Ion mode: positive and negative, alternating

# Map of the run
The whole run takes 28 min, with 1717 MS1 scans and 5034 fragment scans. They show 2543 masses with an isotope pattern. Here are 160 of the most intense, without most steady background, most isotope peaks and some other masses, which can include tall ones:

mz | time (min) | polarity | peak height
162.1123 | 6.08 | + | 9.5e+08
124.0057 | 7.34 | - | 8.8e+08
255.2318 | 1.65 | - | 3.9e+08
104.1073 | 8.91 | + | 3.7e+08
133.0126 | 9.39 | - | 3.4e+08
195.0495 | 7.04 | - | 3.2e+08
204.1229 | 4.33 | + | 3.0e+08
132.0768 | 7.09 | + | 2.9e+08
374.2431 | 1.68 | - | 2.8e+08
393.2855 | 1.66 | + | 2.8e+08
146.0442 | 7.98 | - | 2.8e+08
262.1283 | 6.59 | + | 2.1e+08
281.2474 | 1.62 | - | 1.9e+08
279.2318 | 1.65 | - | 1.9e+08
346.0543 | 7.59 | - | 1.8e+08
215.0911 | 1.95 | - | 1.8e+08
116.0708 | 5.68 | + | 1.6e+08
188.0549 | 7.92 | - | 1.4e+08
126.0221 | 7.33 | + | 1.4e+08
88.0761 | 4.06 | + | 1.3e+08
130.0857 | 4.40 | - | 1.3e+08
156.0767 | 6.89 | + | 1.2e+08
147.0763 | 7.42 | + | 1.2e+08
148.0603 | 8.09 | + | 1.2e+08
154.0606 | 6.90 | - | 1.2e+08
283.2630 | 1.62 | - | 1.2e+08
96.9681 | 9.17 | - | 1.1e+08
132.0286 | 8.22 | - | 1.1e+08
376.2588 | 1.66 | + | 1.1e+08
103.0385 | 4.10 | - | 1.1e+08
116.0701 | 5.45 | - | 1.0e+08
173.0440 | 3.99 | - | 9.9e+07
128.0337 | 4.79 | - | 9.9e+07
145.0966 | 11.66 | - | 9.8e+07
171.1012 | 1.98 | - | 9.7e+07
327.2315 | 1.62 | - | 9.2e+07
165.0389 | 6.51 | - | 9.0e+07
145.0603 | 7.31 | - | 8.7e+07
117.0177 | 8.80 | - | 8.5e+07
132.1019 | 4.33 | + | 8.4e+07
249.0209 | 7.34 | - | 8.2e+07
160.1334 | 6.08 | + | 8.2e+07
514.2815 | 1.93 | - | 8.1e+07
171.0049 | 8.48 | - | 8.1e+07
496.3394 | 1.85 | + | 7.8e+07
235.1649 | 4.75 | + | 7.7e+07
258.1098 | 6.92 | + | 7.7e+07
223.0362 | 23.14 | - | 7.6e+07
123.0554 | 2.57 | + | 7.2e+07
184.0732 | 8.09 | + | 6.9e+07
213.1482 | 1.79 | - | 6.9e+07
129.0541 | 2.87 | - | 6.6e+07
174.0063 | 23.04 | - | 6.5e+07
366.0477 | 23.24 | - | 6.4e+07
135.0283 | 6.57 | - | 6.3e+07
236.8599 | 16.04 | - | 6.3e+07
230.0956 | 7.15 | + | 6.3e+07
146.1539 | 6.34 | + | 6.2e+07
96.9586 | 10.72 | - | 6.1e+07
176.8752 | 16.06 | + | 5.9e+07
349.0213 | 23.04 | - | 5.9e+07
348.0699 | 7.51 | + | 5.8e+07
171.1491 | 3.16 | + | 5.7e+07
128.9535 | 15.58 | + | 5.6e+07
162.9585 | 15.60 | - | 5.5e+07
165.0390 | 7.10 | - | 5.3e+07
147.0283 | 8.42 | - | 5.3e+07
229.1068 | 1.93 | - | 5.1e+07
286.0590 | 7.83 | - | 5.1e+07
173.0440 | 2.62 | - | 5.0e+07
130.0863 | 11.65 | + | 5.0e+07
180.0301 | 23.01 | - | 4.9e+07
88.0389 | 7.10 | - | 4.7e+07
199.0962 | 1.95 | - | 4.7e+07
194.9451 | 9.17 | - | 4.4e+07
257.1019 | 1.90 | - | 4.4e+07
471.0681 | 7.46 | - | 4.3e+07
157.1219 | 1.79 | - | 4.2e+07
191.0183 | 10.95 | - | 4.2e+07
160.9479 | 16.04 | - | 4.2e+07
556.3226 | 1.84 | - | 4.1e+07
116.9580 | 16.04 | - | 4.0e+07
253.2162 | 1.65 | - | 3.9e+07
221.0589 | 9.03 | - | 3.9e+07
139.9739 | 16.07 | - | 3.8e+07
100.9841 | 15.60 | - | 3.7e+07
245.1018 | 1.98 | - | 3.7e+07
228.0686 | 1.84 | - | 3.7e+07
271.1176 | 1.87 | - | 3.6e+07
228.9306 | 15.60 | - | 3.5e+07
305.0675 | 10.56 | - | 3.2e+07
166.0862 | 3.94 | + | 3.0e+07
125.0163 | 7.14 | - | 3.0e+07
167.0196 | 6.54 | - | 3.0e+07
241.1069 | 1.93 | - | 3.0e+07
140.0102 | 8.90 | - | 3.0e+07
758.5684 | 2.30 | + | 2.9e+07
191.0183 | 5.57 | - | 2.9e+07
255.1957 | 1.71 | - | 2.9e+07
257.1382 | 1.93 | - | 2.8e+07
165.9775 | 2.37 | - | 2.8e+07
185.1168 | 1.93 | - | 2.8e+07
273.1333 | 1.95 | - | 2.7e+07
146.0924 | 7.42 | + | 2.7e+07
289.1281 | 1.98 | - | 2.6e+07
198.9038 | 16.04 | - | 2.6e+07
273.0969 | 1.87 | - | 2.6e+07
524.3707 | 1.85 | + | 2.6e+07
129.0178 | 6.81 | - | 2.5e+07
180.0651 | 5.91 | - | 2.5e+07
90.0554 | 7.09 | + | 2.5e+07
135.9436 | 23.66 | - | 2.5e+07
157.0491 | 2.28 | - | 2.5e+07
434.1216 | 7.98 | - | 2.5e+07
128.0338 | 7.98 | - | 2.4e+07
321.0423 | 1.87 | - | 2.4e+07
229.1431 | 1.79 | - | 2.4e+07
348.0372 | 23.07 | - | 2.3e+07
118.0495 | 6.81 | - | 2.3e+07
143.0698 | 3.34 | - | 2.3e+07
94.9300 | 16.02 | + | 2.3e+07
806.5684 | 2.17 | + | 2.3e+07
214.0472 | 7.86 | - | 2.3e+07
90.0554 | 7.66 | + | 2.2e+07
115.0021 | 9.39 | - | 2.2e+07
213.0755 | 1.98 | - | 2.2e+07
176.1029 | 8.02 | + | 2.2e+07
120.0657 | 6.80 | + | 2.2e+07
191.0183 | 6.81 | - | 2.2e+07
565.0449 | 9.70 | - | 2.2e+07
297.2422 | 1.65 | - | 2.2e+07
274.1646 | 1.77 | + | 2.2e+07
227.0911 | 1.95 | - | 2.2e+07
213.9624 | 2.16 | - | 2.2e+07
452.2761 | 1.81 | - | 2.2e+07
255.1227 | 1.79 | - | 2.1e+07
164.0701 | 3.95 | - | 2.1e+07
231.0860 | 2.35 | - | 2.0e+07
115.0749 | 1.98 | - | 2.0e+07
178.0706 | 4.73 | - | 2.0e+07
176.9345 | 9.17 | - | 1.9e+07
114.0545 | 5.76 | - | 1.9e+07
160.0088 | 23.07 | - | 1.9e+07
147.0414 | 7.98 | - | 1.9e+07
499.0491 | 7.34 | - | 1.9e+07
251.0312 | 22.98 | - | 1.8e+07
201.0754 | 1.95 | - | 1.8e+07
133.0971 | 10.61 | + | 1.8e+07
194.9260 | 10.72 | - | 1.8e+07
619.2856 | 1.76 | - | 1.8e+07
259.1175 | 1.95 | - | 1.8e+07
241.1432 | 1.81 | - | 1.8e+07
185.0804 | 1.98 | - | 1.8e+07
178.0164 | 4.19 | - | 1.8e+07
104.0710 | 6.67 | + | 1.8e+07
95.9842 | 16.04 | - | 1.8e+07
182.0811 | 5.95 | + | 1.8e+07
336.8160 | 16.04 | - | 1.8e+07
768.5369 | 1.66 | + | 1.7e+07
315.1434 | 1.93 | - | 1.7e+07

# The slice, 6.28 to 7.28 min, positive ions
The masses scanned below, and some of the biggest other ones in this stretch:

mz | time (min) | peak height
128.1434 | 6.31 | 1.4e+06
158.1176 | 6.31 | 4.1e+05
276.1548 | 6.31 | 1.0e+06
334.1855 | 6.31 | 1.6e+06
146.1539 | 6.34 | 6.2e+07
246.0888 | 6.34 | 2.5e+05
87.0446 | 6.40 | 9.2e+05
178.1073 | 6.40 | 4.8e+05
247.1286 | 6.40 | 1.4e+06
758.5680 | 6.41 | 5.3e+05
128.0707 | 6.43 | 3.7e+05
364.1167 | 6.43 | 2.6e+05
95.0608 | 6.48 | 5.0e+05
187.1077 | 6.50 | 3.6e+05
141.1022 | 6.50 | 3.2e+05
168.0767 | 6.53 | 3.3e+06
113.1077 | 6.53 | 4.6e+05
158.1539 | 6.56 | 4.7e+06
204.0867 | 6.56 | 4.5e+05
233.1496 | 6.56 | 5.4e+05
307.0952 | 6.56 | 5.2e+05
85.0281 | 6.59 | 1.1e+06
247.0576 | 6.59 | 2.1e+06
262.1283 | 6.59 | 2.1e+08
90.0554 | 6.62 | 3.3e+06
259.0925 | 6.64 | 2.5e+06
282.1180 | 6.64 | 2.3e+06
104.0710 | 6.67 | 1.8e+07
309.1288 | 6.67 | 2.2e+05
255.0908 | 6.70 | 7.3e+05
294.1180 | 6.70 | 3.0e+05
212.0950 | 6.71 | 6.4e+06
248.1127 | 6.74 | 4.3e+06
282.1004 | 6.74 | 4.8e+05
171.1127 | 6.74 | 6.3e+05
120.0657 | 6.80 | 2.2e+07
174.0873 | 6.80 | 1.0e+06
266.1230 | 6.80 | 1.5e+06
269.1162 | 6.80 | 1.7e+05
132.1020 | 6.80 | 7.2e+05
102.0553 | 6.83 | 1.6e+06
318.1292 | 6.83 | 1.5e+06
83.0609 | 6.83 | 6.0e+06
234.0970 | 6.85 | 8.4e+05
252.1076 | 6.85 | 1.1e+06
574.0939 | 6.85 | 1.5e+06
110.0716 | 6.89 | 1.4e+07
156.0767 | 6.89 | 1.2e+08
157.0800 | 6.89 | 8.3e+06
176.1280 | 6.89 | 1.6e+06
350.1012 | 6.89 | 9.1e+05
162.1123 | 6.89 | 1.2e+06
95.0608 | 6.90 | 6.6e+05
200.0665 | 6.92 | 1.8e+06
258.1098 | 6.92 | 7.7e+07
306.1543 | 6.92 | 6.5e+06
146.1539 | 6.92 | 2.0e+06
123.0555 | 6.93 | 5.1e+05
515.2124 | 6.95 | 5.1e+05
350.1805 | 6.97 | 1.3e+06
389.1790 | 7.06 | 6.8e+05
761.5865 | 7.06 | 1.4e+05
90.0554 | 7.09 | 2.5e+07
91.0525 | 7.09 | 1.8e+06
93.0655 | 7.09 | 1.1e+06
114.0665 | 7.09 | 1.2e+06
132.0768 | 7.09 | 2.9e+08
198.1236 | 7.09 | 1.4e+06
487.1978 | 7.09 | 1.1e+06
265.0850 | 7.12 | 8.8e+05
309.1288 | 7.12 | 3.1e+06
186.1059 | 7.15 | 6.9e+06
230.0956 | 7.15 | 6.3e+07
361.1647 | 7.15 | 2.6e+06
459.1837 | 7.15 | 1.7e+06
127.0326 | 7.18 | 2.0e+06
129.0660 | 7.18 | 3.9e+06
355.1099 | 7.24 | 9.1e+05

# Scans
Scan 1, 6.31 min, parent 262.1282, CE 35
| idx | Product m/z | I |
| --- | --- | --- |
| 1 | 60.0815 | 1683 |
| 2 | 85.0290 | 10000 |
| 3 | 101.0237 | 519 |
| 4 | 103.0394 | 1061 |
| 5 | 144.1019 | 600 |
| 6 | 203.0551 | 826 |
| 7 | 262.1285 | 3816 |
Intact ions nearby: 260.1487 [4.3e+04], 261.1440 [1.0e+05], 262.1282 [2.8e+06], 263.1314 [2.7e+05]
Fragments: 85.0290 C4H5O2+, 60.0815 C3H10N+. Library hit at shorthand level: CAR 4:1;O2 | C11H19NO6 | [M+H]+.

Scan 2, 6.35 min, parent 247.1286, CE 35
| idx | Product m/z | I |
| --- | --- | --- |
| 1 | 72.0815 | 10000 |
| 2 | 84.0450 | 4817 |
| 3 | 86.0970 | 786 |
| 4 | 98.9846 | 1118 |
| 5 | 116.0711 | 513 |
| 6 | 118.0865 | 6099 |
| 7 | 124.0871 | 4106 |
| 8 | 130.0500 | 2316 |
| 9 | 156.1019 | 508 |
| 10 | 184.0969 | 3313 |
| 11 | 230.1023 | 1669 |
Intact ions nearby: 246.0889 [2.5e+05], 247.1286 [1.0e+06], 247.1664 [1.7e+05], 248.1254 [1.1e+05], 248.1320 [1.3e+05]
Assigned ions: 118.0865 C5H12NO2+, 72.0815 C4H10N+. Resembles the [M+H]+ spectrum of gamma-Glutamylleucine (CC(C)CC(NC(=O)CCC(N)C(=O)O)C(=O)O, m/z 261.1445); the precursor differs by -CH2. Formula C10H18N2O5, [M+H]+. Likely change: one CH2 fewer (demethylated form or lower homolog). The scaffold is a hypothesis.

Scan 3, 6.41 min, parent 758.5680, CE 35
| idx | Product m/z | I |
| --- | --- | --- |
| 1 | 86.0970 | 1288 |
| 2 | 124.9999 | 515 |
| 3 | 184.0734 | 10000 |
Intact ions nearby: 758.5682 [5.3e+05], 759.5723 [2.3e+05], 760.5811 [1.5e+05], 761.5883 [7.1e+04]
Lipid: PC 34:2 (C42H80NO8P, [M+H]+). Only the total of carbons and double bonds is known.

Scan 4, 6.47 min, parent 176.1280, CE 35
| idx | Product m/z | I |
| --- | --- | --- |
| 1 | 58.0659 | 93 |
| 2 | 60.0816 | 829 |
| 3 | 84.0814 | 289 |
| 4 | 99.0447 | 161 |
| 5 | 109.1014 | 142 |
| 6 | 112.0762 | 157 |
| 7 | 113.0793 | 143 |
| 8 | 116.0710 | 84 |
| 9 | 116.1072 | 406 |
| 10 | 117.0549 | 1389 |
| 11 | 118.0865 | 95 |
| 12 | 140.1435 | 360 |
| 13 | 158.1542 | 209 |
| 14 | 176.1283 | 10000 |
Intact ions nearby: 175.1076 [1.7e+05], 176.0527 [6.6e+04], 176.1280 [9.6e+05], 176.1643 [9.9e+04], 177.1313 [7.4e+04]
Composition C8H18NO3+; not identified further.

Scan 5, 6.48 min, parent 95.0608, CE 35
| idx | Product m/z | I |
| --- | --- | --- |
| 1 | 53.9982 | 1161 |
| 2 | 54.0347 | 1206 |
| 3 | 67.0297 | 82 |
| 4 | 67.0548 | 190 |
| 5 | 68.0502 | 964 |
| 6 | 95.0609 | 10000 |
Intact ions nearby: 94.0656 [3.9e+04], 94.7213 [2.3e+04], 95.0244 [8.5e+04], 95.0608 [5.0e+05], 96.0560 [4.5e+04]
Assigned product ions: 68.0502 C4H6N+, 67.0297 C3H3N2+, 54.0347 C3H4N+. Composition C5H7N2+; not identified further. May be an in-source fragment.

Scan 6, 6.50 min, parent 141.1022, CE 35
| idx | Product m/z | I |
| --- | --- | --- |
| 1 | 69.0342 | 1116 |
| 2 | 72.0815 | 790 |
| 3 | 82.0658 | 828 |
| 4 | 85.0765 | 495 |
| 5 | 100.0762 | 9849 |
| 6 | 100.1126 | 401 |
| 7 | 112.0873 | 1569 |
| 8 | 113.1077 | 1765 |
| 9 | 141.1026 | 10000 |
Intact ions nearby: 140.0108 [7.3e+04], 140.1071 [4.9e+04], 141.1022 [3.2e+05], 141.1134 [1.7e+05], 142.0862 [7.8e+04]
Composition C7H13N2O+; not identified further.

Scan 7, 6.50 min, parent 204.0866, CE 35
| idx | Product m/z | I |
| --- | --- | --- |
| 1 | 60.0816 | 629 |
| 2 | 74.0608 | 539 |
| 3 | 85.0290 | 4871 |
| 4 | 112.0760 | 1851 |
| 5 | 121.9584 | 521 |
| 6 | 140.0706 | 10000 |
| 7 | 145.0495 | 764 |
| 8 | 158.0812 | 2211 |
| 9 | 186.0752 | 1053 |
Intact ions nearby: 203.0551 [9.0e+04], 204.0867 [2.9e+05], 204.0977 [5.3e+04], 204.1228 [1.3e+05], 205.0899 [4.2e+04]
Composition C8H14NO5+; not identified further. Likely class: Carboxylic acids and derivatives.

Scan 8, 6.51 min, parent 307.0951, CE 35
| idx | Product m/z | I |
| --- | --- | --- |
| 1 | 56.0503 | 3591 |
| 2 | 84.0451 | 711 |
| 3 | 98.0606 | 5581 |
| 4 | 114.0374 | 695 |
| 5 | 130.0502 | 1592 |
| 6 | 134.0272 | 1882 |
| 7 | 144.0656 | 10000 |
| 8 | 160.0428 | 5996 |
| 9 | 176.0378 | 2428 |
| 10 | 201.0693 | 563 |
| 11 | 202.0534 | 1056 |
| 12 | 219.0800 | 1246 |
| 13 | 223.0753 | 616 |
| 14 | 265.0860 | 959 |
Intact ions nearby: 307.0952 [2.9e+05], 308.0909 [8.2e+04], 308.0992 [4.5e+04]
C11H19N2O6S+; most likely C11H18N2O6S as [M+H]+. No structure assigned. Likely class: Carboxylic acids and derivatives.
Ranked candidates for C11H18N2O6S [M+H]+:
  CC(=O)NC(CCSCC(NC(C)=O)C(=O)O)C(=O)O (in silico) (18%)
  other (82%)

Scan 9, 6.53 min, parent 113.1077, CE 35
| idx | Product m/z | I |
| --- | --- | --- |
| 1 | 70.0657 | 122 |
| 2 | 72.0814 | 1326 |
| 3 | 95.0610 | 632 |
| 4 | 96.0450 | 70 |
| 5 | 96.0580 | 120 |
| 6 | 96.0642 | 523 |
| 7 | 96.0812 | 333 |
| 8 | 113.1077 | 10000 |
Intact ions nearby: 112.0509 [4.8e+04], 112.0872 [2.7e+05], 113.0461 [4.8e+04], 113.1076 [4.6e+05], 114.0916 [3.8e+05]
Peaks explained: 96.0812 C6H10N+, 72.0814 C4H10N+, 70.0657 C4H8N+. Composition C6H13N2+; not identified further.

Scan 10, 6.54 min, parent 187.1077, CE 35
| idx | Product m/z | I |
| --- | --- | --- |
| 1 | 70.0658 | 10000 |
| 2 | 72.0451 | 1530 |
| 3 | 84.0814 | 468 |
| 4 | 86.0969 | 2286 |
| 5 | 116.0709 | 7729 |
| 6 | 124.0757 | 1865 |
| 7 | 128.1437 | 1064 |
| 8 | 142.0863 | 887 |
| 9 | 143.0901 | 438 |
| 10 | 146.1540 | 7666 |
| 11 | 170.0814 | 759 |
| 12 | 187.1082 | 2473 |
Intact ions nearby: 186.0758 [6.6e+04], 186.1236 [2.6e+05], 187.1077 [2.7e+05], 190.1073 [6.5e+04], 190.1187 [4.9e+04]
Peaks explained: 116.0709 C5H10NO2+, 86.0969 C5H12N+, 70.0658 C4H8N+. C8H15N2O3+; most likely C8H14N2O3 as [M+H]+. No structure assigned. Likely class: Carboxylic acids and derivatives.
Ranked candidates for C8H14N2O3 [M+H]+:
  Alanyl-proline, CC(N)C(=O)N1CCCC1C(=O)O (33%)
  1-(3-aminopropanoyl)pyrrolidine-2-carboxylic acid, NCCC(=O)N1CCCC1C(=O)O (4%)
  other (63%)

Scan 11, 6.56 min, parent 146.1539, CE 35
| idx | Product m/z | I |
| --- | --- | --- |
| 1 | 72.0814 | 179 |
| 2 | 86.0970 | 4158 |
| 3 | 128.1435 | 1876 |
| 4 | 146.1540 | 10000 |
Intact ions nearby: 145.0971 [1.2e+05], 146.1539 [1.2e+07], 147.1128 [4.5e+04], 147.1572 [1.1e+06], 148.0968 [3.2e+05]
Composition C8H20NO+; not identified further.

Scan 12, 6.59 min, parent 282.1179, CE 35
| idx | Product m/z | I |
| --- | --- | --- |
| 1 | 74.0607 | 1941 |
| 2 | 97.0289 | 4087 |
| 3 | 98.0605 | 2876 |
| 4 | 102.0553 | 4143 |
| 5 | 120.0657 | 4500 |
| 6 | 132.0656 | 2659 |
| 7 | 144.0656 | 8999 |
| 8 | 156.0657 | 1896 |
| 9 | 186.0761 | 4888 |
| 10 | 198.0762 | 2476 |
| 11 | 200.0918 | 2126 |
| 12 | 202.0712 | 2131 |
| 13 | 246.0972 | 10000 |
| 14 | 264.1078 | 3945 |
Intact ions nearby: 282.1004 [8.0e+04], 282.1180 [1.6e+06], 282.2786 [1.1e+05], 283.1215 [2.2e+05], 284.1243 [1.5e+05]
Fragments: 246.0972 C10H16NO6+, 186.0761 C8H12NO4+, 144.0656 C6H10NO3+, 120.0657 C4H10NO3+, 102.0553 C4H8NO2+, 97.0289 C5H5O2+. C10H20NO8+; most likely C10H19NO8 as [M+H]+. No structure assigned.
Ranked candidates for C10H19NO8 [M+H]+:
  CC(O)C(NCC1(O)OCC(O)C(O)C1O)C(=O)O (9%)
  CC(O)C(NCC(=O)C(O)C(O)C(O)CO)C(=O)O (6%)
  CC(O)C(NC(C=O)C(O)C(O)C(O)CO)C(=O)O (in silico) (6%)
  N-(1-Deoxy-1-fructosyl)threonine, CC(O)C(NCC1(O)OC(CO)C(O)C1O)C(=O)O (4%)
  other (75%)

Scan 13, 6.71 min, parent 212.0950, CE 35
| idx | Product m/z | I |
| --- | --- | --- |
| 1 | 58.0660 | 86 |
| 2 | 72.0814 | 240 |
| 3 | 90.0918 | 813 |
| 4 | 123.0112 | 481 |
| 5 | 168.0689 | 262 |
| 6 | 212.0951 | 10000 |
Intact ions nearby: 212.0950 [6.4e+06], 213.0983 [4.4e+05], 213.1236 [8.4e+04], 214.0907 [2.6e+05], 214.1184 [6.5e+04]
Fragments: 123.0112 C3H7O3S+, 90.0918 C4H12NO+. Composition C7H18NO4S+; not identified further. Likely class: Organic sulfonic acids and derivatives.

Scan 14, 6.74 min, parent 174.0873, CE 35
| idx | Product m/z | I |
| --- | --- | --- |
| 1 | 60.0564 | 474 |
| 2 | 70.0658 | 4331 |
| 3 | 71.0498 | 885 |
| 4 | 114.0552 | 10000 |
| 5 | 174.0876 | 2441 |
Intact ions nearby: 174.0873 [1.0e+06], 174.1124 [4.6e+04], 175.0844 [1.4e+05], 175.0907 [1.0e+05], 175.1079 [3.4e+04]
Fragment formulas: 114.0552 C5H8NO2+, 71.0498 C4H7O+, 70.0658 C4H8N+. Likely 2-oxoarginine, N=C(N)NCCCC(=O)C(=O)O (C6H11N3O3, [M+H]+). Likely class: Carboxylic acids and derivatives.
Ranked candidates for C6H11N3O3 [M+H]+:
  2-oxoarginine, N=C(N)NCCCC(=O)C(=O)O (70%)
  other (30%)

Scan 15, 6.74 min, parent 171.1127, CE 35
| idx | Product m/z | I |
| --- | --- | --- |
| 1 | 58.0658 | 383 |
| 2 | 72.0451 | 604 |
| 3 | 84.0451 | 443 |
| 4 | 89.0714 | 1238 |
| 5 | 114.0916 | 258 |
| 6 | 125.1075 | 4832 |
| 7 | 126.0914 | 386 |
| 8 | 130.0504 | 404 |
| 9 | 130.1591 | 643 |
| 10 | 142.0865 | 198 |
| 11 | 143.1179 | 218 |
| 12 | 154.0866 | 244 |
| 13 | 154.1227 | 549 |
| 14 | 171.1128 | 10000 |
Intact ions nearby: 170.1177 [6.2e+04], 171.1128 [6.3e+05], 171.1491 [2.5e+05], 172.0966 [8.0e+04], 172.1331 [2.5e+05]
Composition C8H15N2O2+; not identified further.

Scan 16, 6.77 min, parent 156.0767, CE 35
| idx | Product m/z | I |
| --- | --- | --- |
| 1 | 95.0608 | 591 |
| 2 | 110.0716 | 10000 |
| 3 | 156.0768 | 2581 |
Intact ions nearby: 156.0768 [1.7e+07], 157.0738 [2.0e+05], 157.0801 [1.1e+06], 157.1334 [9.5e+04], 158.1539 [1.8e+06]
Mass differences fit CH2O2 to 110.0716. [M+H]+ of C6H9N3O2; probably histidine, NC(Cc1c[nH]cn1)C(=O)O or a near isomer. Likely class: Carboxylic acids and derivatives.
Ranked candidates for C6H9N3O2 [M+H]+:
  histidine, NC(Cc1c[nH]cn1)C(=O)O (45%)
  other (55%)

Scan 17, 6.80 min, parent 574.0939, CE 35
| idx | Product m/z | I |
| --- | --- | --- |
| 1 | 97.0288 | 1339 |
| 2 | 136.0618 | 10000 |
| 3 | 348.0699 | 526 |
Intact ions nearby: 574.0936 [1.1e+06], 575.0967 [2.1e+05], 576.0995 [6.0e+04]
Tentatively COC1OC(COP(=O)(O)OP(=O)(O)OCC2OC(n3cnc4c(N)ncnc43)C(O)C2O)C(O)C1O or a related isomer (C16H25N5O14P2, [M+H]+). Likely class: Purine nucleotides.

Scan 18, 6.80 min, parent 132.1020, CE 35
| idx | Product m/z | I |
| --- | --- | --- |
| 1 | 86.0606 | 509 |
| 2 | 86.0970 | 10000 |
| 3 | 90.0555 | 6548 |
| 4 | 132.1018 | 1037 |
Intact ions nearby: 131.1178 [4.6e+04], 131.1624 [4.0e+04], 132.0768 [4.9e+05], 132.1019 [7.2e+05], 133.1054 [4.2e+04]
C6H14NO2+; most likely C6H13NO2 as [M+H]+. No structure assigned.
Ranked candidates for C6H13NO2 [M+H]+:
  Leucine, CC(C)CC(N)C(=O)O (28%)
  Isoleucine, CCC(C)C(N)C(=O)O (6%)
  other (66%)

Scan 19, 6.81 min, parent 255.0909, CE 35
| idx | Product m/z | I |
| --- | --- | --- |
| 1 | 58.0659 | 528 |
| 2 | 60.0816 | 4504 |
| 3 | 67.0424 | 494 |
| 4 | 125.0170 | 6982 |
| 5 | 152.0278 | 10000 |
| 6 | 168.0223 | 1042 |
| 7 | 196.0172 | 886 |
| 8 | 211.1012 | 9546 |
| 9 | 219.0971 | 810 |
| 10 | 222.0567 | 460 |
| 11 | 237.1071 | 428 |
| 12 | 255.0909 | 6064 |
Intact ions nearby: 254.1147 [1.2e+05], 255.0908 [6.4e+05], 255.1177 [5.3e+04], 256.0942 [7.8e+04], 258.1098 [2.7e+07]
Mass differences fit CO2 to 211.1012. Low-mass fragments fit 60.0816 C3H10N+, 58.0659 C3H8N+. Formula candidates: C10H15N4O2S+ 0.34.

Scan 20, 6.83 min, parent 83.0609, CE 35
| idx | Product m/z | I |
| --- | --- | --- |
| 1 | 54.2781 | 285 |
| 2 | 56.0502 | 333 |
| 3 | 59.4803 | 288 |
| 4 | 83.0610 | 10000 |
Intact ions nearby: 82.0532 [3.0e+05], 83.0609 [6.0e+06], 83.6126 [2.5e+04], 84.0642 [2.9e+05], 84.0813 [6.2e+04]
Mass differences fit HCN to 56.0502. Tentative composition C4H7N2+. May be an in-source fragment.

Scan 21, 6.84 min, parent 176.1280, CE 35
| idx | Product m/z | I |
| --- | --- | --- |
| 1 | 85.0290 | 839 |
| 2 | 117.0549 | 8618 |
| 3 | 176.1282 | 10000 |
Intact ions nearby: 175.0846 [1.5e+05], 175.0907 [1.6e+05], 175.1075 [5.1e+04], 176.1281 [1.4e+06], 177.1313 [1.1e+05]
Mass differences fit C3H9N to 117.0549. C8H18NO3+; most likely C8H18NO3 as [M]+. No structure assigned. Likely class: Organonitrogen compounds.
Ranked candidates for C8H18NO3 [M]+:
  [(2R)-2-hydroxy-4-methoxy-4-oxobutyl]-trimethylazanium, COC(=O)CC(O)C[N+](C)(C)C (49%)
  other (51%)

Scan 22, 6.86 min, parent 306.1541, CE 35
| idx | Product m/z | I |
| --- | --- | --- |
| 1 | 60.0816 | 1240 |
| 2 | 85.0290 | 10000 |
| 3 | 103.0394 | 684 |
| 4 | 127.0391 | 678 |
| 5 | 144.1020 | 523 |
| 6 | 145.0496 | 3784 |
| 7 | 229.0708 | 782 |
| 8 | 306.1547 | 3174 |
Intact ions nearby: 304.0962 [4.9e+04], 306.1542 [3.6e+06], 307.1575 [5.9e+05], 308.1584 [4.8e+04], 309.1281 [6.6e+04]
Probably CAR 6:1;O3, C13H23NO7, as [M+H]+.

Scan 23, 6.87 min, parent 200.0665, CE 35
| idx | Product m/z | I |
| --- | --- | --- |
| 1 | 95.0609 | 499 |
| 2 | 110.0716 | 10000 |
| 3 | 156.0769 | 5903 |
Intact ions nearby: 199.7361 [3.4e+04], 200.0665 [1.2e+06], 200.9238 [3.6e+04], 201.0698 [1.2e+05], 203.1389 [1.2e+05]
Mass differences fit CO2 to 156.0769. Tentative composition C7H10N3O4+. Likely class: Carboxylic acids and derivatives.

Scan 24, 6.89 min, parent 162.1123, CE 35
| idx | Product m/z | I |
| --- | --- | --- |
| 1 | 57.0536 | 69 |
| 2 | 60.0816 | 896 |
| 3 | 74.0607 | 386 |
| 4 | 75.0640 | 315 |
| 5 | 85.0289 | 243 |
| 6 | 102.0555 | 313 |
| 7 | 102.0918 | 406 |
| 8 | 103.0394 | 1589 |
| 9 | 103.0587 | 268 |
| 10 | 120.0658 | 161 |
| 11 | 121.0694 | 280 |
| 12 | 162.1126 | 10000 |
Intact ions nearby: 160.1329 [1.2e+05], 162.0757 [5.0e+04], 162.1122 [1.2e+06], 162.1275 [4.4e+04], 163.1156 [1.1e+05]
Composition C7H16NO3+; not identified further. Likely class: Organonitrogen compounds.

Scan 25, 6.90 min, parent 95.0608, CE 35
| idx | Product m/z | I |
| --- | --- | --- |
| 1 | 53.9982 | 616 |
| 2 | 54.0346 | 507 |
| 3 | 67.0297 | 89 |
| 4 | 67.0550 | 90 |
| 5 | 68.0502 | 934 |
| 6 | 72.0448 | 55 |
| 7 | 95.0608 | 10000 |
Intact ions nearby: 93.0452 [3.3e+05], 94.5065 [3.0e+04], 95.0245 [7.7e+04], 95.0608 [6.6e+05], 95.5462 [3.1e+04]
Composition C5H7N2+; not identified further.

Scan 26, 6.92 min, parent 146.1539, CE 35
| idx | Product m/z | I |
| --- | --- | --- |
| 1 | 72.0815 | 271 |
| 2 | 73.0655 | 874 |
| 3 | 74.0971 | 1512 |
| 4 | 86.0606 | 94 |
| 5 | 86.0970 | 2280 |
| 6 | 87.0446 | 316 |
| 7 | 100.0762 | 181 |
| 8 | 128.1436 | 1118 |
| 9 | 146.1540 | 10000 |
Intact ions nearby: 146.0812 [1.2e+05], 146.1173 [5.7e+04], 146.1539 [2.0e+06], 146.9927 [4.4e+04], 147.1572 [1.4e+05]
Fragments: 128.1436 C8H18N+, 86.0970 C5H12N+, 74.0971 C4H12N+, 73.0655 C4H9O+. C8H20NO+; most likely C8H19NO as [M+H]+. No structure assigned.

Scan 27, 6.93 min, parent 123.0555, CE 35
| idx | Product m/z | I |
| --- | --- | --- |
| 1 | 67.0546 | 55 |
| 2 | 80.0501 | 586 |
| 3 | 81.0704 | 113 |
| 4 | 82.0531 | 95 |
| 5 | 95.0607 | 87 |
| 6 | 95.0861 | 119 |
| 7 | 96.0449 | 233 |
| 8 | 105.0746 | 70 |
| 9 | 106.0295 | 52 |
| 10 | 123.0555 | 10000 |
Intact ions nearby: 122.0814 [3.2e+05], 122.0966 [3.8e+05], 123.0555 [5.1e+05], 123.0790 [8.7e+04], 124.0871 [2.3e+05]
Mass differences fit HCN to 96.0449, CO to 95.0607, HNCO to 80.0501. Assigned product ions: 96.0449 C5H6NO+, 95.0607 C5H7N2+, 80.0501 C5H6N+, 67.0546 C5H7+. Tentatively Nicotinamide, NC(=O)c1cccnc1 or a related isomer (C6H6N2O, [M+H]+). Likely class: Pyridines and derivatives.
Ranked candidates for C6H6N2O [M+H]+:
  Nicotinamide, NC(=O)c1cccnc1 (43%)
  Isonicotinamide, NC(=O)c1ccncc1 (5%)
  other (52%)

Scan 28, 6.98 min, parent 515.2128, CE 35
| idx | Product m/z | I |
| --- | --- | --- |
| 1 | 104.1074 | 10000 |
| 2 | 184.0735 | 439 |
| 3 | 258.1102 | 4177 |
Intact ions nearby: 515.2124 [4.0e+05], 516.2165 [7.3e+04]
Fragment formulas: 184.0735 C5H15NO4P+, 104.1074 C5H14NO+. Composition C16H41N2O12P2+; not identified further. Likely class: Glycerophospholipids.

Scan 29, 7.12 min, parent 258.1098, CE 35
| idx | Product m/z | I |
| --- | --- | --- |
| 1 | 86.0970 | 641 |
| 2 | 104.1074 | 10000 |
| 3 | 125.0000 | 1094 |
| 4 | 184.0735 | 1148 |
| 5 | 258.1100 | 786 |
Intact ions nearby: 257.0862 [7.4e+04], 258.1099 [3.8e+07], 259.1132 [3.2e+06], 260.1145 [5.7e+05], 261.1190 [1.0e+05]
Assigned ions: 184.0735 C5H15NO4P+, 125.0000 C2H6O4P+, 104.1074 C5H14NO+, 86.0970 C5H12N+. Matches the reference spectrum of Glycero-3-phosphocholine. Formula C8H20NO6P, ion [M+H]+, structure C[N+](C)(C)CCOP(=O)([O-])OCC(O)CO. A positional isomer or stereoisomer could give the same spectrum.

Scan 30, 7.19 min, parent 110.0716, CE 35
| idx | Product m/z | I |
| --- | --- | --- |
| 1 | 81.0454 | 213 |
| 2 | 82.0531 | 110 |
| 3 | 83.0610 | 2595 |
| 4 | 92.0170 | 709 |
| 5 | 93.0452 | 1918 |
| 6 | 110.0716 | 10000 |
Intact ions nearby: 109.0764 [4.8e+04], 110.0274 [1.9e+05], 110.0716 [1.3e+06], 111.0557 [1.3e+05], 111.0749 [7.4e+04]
This mass peaks at the same time as that of scan 16, whose fragments include this mass, so it may be a piece broken off in the ion source. From this scan alone: Assigned ions: 93.0452 C5H5N2+, 83.0610 C4H7N2+, 81.0454 C4H5N2+. Composition C5H8N3+; not identified further. May be an in-source fragment.

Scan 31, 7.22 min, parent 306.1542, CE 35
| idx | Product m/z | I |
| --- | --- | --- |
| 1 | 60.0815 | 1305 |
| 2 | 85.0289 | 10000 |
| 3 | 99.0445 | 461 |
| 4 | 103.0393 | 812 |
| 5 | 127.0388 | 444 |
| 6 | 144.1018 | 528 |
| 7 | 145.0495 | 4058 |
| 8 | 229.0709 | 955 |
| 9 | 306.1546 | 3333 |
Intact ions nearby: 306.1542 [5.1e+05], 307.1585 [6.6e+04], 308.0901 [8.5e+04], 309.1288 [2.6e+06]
Probably CAR 6:1;O3, C13H23NO7, as [M+H]+.

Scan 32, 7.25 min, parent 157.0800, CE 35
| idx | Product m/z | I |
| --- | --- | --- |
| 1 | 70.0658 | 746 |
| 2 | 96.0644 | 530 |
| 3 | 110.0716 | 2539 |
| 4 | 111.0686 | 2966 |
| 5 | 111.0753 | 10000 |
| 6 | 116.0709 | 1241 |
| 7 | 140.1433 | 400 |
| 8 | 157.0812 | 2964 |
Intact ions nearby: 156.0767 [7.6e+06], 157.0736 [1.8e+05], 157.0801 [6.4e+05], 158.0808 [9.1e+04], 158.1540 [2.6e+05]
Mass differences fit CH2O2 to 111.0753. Low-mass fragments fit 70.0658 C4H8N+.

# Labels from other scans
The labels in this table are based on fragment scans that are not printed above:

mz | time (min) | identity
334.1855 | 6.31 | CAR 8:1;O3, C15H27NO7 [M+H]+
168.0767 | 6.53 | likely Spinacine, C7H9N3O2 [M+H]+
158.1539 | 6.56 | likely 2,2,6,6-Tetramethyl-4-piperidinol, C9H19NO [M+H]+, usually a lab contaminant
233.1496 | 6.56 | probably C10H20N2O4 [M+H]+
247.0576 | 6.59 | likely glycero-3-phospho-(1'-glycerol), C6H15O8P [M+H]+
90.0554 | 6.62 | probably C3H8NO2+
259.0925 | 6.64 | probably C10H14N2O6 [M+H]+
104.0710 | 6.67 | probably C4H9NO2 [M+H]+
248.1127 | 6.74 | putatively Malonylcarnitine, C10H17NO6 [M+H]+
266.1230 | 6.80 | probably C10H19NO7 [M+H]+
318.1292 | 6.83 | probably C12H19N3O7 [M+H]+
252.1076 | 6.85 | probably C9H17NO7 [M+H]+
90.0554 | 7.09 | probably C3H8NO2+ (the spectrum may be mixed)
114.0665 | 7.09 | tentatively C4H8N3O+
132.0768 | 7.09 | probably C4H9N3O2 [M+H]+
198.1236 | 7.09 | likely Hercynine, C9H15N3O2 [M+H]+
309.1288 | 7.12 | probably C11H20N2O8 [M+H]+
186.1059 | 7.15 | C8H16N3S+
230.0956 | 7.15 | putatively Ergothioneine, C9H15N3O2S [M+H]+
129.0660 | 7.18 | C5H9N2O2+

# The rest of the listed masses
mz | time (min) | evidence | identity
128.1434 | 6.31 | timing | probably an in-source fragment of the molecule that gives 146.1539 (C8H20NO+)
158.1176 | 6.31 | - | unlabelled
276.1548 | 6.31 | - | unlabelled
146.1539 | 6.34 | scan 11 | C8H20NO+
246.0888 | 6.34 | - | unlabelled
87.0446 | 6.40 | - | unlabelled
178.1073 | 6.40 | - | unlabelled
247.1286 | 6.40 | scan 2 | probably C10H18N2O5 [M+H]+
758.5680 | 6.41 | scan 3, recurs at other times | PC 34:2, C42H80NO8P [M+H]+ (perhaps background, or a peak's tail)
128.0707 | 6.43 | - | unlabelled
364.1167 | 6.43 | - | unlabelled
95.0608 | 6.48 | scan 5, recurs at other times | C5H7N2+ (perhaps background, or a peak's tail)
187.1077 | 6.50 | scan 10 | probably C8H14N2O3 [M+H]+
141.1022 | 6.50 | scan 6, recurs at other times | C7H13N2O+ (perhaps background, or a peak's tail)
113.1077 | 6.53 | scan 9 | C6H13N2+
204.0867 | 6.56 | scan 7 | C8H14NO5+
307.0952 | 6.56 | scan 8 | probably C11H18N2O6S [M+H]+
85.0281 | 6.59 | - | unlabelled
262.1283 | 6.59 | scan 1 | putatively CAR 4:1;O2, C11H19NO6 [M+H]+
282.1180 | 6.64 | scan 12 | probably C10H19NO8 [M+H]+
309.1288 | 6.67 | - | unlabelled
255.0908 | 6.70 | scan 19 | unlabelled
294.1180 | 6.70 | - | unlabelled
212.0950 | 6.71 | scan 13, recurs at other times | C7H18NO4S+ (perhaps background, or a peak's tail)
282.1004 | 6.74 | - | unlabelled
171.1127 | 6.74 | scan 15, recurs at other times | C8H15N2O2+ (perhaps background, or a peak's tail)
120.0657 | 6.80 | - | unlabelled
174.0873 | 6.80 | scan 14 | likely 2-oxoarginine, C6H11N3O3 [M+H]+
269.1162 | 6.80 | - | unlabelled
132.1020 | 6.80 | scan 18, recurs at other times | probably C6H13NO2 [M+H]+ (perhaps background, or a peak's tail)
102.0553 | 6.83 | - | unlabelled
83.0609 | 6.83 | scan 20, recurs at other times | tentatively C4H7N2+ (perhaps background, or a peak's tail)
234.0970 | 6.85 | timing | probably [M+H-H2O]+ of the molecule that gives 252.1076 (C9H17NO7)
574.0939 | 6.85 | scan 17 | tentatively COC1OC(COP(=O)(O)OP(=O)(O)OCC2OC(n3cnc4c(N)ncnc43)C(O)C2O)C(O)C1O or an isomer, C16H25N5O14P2 [M+H]+
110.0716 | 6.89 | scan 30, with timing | C5H8N3+, probably an in-source fragment of the molecule that gives 156.0767 (likely histidine or an isomer)
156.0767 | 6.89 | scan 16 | likely histidine or an isomer, C6H9N3O2 [M+H]+
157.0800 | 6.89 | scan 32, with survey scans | probably an isotope peak of 156.0767
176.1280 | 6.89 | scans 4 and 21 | probably C8H18NO3 [M]+
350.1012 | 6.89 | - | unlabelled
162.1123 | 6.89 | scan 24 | C7H16NO3+
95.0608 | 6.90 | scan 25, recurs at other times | C5H7N2+ (perhaps background, or a peak's tail)
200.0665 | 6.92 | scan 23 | tentatively C7H10N3O4+
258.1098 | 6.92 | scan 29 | putatively Glycero-3-phosphocholine, C8H20NO6P [M+H]+
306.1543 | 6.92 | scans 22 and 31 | likely CAR 6:1;O3, C13H23NO7 [M+H]+
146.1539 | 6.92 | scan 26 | probably C8H19NO [M+H]+
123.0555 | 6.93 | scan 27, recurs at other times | tentatively Nicotinamide or an isomer, C6H6N2O [M+H]+ (perhaps background, or a peak's tail)
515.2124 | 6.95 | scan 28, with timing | probably [2M+H]+ of the molecule that gives 258.1098 (putatively Glycero-3-phosphocholine)
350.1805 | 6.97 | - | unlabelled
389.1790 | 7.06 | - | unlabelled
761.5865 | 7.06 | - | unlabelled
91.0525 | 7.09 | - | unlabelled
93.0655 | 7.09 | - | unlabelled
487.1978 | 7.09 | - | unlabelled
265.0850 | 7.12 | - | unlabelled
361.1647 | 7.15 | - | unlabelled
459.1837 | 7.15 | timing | probably [2M+H]+ of the molecule that gives 230.0956 (putatively Ergothioneine)
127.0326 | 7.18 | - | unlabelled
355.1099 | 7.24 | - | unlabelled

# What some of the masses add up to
- At 6.85 min, 2 masses probably come from one molecule, C9H17NO7: 252.1076 [M+H]+ and 234.0970 [M+H-H2O]+.
- At 6.89 min, 2 masses probably come from one molecule, likely histidine or an isomer (C6H9N3O2): 156.0767 [M+H]+ and 110.0716 fragment.
- At 6.92 min, 2 masses probably come from one molecule, putatively Glycero-3-phosphocholine (C8H20NO6P): 258.1098 [M+H]+ and 515.2124 [2M+H]+.
- At 7.15 min, 2 masses probably come from one molecule, putatively Ergothioneine (C9H15N3O2S): 230.0956 [M+H]+ and 459.1837 [2M+H]+.